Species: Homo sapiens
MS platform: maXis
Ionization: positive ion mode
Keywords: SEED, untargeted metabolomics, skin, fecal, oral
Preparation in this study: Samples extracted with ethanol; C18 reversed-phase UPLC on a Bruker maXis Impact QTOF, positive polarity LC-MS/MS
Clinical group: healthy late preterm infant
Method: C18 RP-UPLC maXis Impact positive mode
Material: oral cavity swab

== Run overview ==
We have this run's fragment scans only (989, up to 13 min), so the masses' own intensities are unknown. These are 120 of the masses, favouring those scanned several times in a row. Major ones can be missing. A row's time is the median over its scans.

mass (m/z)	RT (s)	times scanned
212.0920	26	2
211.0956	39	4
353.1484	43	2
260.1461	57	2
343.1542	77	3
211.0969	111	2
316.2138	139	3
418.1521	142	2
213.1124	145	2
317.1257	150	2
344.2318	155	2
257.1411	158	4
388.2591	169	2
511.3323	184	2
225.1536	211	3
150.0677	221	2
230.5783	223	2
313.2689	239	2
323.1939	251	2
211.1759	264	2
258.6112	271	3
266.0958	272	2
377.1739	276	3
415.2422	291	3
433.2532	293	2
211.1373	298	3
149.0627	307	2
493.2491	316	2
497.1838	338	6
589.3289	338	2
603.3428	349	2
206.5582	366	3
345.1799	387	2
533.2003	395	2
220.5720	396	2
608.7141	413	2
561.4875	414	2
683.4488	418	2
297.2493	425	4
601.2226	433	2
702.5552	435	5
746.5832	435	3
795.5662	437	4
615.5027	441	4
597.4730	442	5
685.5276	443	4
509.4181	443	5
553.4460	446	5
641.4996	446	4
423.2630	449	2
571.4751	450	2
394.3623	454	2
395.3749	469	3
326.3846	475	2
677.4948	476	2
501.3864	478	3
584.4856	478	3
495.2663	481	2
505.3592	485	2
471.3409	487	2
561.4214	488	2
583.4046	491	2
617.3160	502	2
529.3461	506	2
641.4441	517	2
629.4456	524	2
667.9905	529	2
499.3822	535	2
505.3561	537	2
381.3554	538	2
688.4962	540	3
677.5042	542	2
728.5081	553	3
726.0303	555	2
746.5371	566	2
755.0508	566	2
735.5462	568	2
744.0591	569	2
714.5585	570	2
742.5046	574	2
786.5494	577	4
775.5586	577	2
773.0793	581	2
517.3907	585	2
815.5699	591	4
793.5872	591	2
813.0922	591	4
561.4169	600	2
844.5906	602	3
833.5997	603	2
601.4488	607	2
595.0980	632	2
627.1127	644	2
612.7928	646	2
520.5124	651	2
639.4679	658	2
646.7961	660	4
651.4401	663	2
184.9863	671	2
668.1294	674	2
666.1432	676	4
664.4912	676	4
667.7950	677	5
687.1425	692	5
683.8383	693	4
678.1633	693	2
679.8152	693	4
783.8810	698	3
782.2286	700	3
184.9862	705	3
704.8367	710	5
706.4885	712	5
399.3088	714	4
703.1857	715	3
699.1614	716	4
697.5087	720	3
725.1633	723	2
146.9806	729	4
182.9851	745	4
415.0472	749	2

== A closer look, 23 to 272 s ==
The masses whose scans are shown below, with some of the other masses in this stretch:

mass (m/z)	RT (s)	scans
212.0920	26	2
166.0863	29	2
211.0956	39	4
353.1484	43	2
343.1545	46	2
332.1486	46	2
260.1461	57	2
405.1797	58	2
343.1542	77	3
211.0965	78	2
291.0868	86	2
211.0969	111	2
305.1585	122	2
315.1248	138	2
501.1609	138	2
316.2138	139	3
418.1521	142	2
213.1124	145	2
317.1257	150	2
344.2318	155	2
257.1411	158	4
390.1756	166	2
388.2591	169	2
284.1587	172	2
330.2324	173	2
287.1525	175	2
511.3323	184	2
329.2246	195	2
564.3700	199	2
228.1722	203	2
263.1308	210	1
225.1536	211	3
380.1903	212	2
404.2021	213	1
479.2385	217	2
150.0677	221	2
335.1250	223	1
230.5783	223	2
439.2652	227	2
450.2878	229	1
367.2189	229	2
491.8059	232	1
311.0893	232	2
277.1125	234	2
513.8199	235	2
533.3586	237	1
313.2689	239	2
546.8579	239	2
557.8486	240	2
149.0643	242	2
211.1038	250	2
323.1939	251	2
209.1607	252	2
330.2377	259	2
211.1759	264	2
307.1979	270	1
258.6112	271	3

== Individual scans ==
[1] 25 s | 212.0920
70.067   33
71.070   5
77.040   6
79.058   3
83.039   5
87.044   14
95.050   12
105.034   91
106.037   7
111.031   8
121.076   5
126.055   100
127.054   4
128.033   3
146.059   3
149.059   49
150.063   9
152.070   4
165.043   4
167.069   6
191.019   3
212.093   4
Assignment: Ion formula C10H14NO4+; adduct and structure open. Estimated probability 0.99.
Chance of each structure for C10H13NO4 [M+H]+: 4-(3-hydroxy-2-methyl-4-oxo-1-pyridinyl)butanoic acid, Cc1c(O)c(=O)ccn1CCCC(=O)O, p=26%; none of these, p=74%
Peaks: 212.093 precursor; 167.069 C9H11O3+; 149.059 C9H9O2+; 126.055 C6H8NO2+; 105.034 C7H5O+; 95.050 C6H7O+; 87.044 C4H7O2+; 77.040 C6H5+; 70.067 C4H8N+

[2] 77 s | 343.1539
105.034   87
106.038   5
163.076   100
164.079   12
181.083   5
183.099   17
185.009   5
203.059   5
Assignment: Tentatively Di(propylene glycol) dibenzoate, CC(COCC(C)OC(=O)c1ccccc1)OC(=O)c1ccccc1 (C20H22O5, [M+H]+). Estimated probability 0.60. Likely class: Benzene and substituted derivatives.
Chance of each structure for C20H22O5 [M+H]+: Di(propylene glycol) dibenzoate, CC(COCC(C)OC(=O)c1ccccc1)OC(=O)c1ccccc1, p=60%; 2-(2-benzoyloxypropoxy)propyl benzoate, CC(COC(=O)c1ccccc1)OCC(C)OC(=O)c1ccccc1, p=11%; 3-(3-benzoyloxypropoxy)propyl benzoate, O=C(OCCCOCCCOC(=O)c1ccccc1)c1ccccc1, p=10%; 2-(1-benzoyloxypropan-2-yloxy)propyl benzoate, CC(COC(=O)c1ccccc1)OC(C)COC(=O)c1ccccc1, p=9%; none of these, p=10%
Peaks: 163.076 C10H11O2+; 105.034 C7H5O+

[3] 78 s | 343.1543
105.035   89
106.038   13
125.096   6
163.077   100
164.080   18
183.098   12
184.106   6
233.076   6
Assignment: Tentatively Di(propylene glycol) dibenzoate, CC(COCC(C)OC(=O)c1ccccc1)OC(=O)c1ccccc1 (C20H22O5, [M+H]+). Estimated probability 0.60. Likely class: Benzene and substituted derivatives.
Chance of each structure for C20H22O5 [M+H]+: Di(propylene glycol) dibenzoate, CC(COCC(C)OC(=O)c1ccccc1)OC(=O)c1ccccc1, p=60%; 2-(2-benzoyloxypropoxy)propyl benzoate, CC(COC(=O)c1ccccc1)OCC(C)OC(=O)c1ccccc1, p=11%; 3-(3-benzoyloxypropoxy)propyl benzoate, O=C(OCCCOCCCOC(=O)c1ccccc1)c1ccccc1, p=10%; 2-(1-benzoyloxypropan-2-yloxy)propyl benzoate, CC(COC(=O)c1ccccc1)OC(C)COC(=O)c1ccccc1, p=9%; none of these, p=10%
Peaks: 163.077 C10H11O2+; 125.096 C8H13O+; 105.035 C7H5O+

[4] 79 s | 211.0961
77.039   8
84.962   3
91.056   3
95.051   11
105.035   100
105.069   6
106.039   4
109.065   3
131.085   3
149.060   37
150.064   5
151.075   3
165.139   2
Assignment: Likely 2-(2-Hydroxyethoxy)ethyl benzoate, O=C(OCCOCCO)c1ccccc1 (C11H14O4, [M+H]+). Estimated probability 0.74. Likely class: Benzene and substituted derivatives.
Chance of each structure for C11H14O4 [M+H]+: 2-(2-Hydroxyethoxy)ethyl benzoate, O=C(OCCOCCO)c1ccccc1, p=74%; none of these, p=26%
Peaks: 149.060 C9H9O2+ (*CCOC(=O)c1ccccc1); 105.069 C8H9+; 105.035 C7H5O+ benzoyl; 95.051 C6H7O+; 77.039 C6H5+ phenyl

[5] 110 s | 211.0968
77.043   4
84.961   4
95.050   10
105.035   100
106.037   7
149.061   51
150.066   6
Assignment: Likely 2-(2-Hydroxyethoxy)ethyl benzoate, O=C(OCCOCCO)c1ccccc1 (C11H14O4, [M+H]+). Estimated probability 0.75. Likely class: Benzene and substituted derivatives.
Chance of each structure for C11H14O4 [M+H]+: 2-(2-Hydroxyethoxy)ethyl benzoate, O=C(OCCOCCO)c1ccccc1, p=75%; none of these, p=25%
Peaks: 149.061 C9H9O2+ (*CCOC(=O)c1ccccc1); 105.035 C7H5O+ benzoyl; 95.050 C6H7O+

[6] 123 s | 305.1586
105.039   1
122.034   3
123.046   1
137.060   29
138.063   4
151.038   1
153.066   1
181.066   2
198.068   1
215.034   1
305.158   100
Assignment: Likely Hexaethylene glycol, OCCOCCOCCOCCOCCOCCO (C12H26O7, [M+Na]+). Another ion of the same compound would help confirm this. Estimated probability 0.78.
Peaks: 305.158 precursor; 137.060 C8H9O2+; 123.046 C7H7O2+

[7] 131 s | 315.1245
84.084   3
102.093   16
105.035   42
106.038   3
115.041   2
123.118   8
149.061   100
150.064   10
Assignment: [M+H]+ of C18H18O5; probably Diethylene glycol dibenzoate, O=C(OCCOCCOC(=O)c1ccccc1)c1ccccc1 or a near isomer. Estimated probability 0.88.
Chance of each structure for C18H18O5 [M+H]+: Diethylene glycol dibenzoate, O=C(OCCOCCOC(=O)c1ccccc1)c1ccccc1, p=48%; none of these, p=52%
Peaks: 149.061 C9H9O2+; 105.035 C7H5O+

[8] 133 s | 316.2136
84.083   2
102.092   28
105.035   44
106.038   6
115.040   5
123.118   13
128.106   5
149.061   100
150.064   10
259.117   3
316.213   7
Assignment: Likely formula C16H29NO5 ([M+H]+, ion C16H30NO5+). This scan alone may not settle the call. Estimated probability 0.74.
Peaks: 316.213 precursor; 149.061 C9H9O2+; 128.106 C7H14NO+; 123.118 C9H15+; 115.040 C5H7O3+; 105.035 C7H5O+; 102.092 C5H12NO+

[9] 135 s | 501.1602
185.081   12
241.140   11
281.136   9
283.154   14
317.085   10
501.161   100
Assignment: Best ion formula, uncertain: C20H30NaO13+. This scan alone may not settle the call. Estimated probability 0.77.
Chance of each structure for C20H30O13 [M+Na]+: Kelampayoside A, COc1cc(OC2OC(COC3OCC(O)(CO)C3O)C(O)C(O)C2O)cc(OC)c1OC, p=10%; none of these, p=90%
Peaks: 501.161 precursor; 241.140 C11H22NaO4+

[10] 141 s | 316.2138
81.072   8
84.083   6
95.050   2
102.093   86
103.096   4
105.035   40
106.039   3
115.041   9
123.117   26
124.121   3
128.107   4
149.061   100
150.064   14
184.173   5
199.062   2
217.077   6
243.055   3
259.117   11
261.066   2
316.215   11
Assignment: Likely formula C16H29NO5 ([M+H]+, ion C16H30NO5+). Estimated probability 0.88. Likely class: Fatty Acyls.
Chance of each structure for C16H29NO5 [M+H]+: COC(=O)CCC(=O)OCCN1C(C)(C)CC(O)CC1(C)C, p=21%; COC(=O)CCC(=O)OC1CC(C)(C)N(CCO)C(C)(C)C1 (in silico), p=6%; none of these, p=73%
Peaks: 316.215 precursor; 149.061 C9H9O2+; 128.107 C7H14NO+; 123.117 C9H15+; 115.041 C5H7O3+; 105.035 C7H5O+; 102.093 C5H12NO+; 84.083 C5H10N+

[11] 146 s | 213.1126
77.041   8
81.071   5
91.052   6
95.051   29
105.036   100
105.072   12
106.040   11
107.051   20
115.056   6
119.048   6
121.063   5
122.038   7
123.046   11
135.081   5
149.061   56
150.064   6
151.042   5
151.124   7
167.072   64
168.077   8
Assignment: Likely formula C11H16O4 ([M+H]+, ion C11H17O4+). Estimated probability 0.85.
Chance of each structure for C11H16O4 [M+H]+: 4-(3-hydroxypropyl)-2,6-dimethoxyphenol, COc1cc(CCCO)cc(OC)c1O, p=11%; 2-[2-hydroxyethoxy(phenyl)methoxy]ethanol, OCCOC(OCCO)c1ccccc1, p=4%; none of these, p=85%
Peaks: 167.072 C9H11O3+; 149.061 C9H9O2+; 135.081 C9H11O+; 123.046 C7H7O2+; 121.063 C8H9O+; 119.048 C8H7O+; 115.056 C9H7+; 107.051 C7H7O+; 105.072 C8H9+; 105.036 C7H5O+; 95.051 C6H7O+; 81.071 C6H9+; 77.041 C6H5+

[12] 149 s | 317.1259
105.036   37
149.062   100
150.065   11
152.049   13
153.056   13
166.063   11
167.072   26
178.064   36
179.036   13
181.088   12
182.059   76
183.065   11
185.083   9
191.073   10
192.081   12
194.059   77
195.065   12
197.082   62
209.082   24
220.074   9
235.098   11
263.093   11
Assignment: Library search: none. Formula candidates: C15H17N4O4+ 0.12. Precursor loses 3 H2O to 263.093.

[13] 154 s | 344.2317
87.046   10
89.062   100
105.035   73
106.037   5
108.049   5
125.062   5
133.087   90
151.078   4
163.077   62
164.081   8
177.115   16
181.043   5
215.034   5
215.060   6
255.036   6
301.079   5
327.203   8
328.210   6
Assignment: Likely heptaethylene glycol, OCCOCCOCCOCCOCCOCCOCCO (C14H30O8, [M+NH4]+). Estimated probability 0.88. Likely class: Organooxygen compounds.
Chance of each structure for C14H30O8 [M+NH4]+: heptaethylene glycol, OCCOCCOCCOCCOCCOCCOCCO, p=88%; none of these, p=12%
Peaks: 327.203 C14H31O8+; 163.077 C10H11O2+; 133.087 C6H13O3+ (*CCOCCOCCO); 105.035 C7H5O+; 89.062 C4H9O2+ (*CCOCCO); 87.046 C4H7O2+

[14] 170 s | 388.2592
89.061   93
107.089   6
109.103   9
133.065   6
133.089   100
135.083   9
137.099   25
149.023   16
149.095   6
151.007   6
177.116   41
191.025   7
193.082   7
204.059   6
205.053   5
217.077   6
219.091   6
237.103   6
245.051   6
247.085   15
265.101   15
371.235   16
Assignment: Ion formula C16H38NO9+; adduct and structure open. Estimated probability 0.96. Likely class: Organooxygen compounds. This scan alone may not settle the call.
Peaks: 149.095 C10H13O+; 149.023 C8H5O3+; 133.065 C9H9O+; 109.103 C8H13+; 89.061 C4H9O2+

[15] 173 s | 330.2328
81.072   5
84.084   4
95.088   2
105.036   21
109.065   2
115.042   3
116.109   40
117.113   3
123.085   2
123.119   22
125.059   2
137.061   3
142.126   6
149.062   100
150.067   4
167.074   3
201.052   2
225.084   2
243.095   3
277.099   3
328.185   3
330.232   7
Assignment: Best ion formula, uncertain: C16H30N3O4+. What was isolated is the M+2 isotope of that ion. Estimated probability 0.69.

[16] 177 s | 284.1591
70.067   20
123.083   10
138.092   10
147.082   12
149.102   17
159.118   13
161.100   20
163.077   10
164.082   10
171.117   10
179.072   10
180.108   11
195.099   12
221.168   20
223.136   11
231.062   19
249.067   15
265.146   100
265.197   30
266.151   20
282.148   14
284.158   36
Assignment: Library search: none. No formula scored well. By mass alone: 70.067 C4H8N+. Often a marker: 70.067 (proline immonium); isomers are possible.

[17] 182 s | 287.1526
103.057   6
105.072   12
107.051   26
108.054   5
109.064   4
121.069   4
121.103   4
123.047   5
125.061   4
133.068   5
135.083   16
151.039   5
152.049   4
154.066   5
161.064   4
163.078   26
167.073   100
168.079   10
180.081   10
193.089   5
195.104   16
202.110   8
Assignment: Best ion formula, uncertain: C14H23O6+. This scan alone may not settle the call. Much of the strong signal is not assigned to this ion.

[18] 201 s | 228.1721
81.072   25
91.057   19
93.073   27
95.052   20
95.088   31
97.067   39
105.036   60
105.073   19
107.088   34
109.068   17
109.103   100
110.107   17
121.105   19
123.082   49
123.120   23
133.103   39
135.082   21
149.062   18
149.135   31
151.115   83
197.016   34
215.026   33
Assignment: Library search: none. No formula scored well. By mass alone: 109.103 C8H13+, 107.088 C8H11+, 97.067 C6H9O+, 95.088 C7H11+, 81.072 C6H9+.

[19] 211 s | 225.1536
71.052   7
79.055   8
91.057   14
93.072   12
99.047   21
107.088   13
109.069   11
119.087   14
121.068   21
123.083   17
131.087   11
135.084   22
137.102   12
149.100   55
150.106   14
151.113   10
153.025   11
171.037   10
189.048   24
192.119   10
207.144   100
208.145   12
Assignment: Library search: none. No formula scored well. Precursor loses H2O to 207.144. By mass alone: 107.088 C8H11+.

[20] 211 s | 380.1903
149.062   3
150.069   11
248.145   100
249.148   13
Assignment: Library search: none. Formula candidates: C20H30NO4S+ 0.44.

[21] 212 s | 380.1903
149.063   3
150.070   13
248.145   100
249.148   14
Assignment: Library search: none. Formula candidates: C20H30NO4S+ 0.55. Top candidate: [M+H]+ of C20H29NO4S.

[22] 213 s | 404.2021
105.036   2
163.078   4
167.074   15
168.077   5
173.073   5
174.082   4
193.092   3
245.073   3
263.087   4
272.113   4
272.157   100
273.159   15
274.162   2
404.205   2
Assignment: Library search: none. Formula candidates: C21H30N3O3S+ 0.10.

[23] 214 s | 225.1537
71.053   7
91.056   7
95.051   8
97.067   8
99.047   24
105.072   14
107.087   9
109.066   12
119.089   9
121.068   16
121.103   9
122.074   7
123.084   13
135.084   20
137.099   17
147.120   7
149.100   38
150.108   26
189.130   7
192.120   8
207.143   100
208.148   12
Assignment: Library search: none. No formula scored well. Precursor loses H2O to 207.143.

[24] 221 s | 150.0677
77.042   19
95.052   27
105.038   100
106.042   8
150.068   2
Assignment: Best ion formula, uncertain: C7H8N3O+. This scan alone may not settle the call. Much of the strong signal is not assigned to this ion.

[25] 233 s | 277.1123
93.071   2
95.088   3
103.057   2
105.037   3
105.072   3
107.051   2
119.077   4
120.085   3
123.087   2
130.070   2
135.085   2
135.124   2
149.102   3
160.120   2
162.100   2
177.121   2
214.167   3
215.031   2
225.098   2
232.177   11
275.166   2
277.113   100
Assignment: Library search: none. No formula scored well. By mass alone: 93.071 C7H9+.

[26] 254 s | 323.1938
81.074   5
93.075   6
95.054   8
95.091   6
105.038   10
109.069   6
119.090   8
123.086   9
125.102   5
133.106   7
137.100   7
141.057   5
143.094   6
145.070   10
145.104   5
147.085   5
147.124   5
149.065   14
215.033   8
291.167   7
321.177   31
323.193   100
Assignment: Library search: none. No formula scored well. Precursor loses CH4O to 291.167.

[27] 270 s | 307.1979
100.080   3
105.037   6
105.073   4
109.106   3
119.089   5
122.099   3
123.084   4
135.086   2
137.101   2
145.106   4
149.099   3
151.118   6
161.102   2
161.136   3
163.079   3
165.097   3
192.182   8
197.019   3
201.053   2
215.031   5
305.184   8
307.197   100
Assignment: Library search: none. No formula scored well.

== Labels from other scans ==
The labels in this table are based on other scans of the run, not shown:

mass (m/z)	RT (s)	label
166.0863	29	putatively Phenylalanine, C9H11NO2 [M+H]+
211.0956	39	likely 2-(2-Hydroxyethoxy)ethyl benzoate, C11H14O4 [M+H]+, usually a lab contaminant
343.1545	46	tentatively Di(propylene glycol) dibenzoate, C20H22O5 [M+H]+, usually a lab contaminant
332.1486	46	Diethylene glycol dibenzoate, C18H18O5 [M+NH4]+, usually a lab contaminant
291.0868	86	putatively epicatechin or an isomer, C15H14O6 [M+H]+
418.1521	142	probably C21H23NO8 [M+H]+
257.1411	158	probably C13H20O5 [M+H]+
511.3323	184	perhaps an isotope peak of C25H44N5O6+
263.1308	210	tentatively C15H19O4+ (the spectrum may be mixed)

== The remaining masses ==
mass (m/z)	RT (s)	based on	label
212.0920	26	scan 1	C10H14NO4+
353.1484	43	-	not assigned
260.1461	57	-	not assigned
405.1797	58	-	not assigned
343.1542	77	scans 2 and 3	tentatively Di(propylene glycol) dibenzoate, C20H22O5 [M+H]+, usually a lab contaminant
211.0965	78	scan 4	likely 2-(2-Hydroxyethoxy)ethyl benzoate, C11H14O4 [M+H]+, usually a lab contaminant
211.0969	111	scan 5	likely 2-(2-Hydroxyethoxy)ethyl benzoate, C11H14O4 [M+H]+, usually a lab contaminant
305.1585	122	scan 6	likely Hexaethylene glycol, C12H26O7 [M+Na]+, usually a lab contaminant
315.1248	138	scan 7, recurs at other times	likely Diethylene glycol dibenzoate or an isomer, C18H18O5 [M+H]+, usually a lab contaminant (perhaps background, or a peak's tail)
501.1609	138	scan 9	tentatively C20H30NaO13+
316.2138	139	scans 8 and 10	probably C16H29NO5 [M+H]+
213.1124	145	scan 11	probably C11H16O4 [M+H]+
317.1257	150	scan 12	not assigned
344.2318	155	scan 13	likely heptaethylene glycol, C14H30O8 [M+NH4]+, usually a lab contaminant
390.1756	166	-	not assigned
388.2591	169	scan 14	probably C16H38NO9+
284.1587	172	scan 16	not assigned
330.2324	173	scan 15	perhaps an isotope peak of C16H30N3O4+
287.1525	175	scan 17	tentatively C14H23O6+ (the spectrum may be mixed)
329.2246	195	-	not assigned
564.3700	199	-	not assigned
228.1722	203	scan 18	not assigned
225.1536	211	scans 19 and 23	not assigned
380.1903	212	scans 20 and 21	not assigned
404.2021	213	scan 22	not assigned
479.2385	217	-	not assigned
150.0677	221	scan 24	tentatively C7H8N3O+ (the spectrum may be mixed)
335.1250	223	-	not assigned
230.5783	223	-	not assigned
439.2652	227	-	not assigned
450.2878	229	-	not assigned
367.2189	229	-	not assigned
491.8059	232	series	probably a PEG-type polymer or detergent, one of a series with steps of C2H4O
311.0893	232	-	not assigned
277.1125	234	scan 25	not assigned
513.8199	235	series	probably a PEG-type polymer or detergent, one of a series with steps of C2H4O
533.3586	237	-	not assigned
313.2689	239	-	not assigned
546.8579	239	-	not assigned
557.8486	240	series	probably a PEG-type polymer or detergent, one of a series with steps of C2H4O
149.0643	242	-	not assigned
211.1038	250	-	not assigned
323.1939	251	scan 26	not assigned
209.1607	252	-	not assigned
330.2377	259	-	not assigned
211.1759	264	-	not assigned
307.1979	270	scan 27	not assigned
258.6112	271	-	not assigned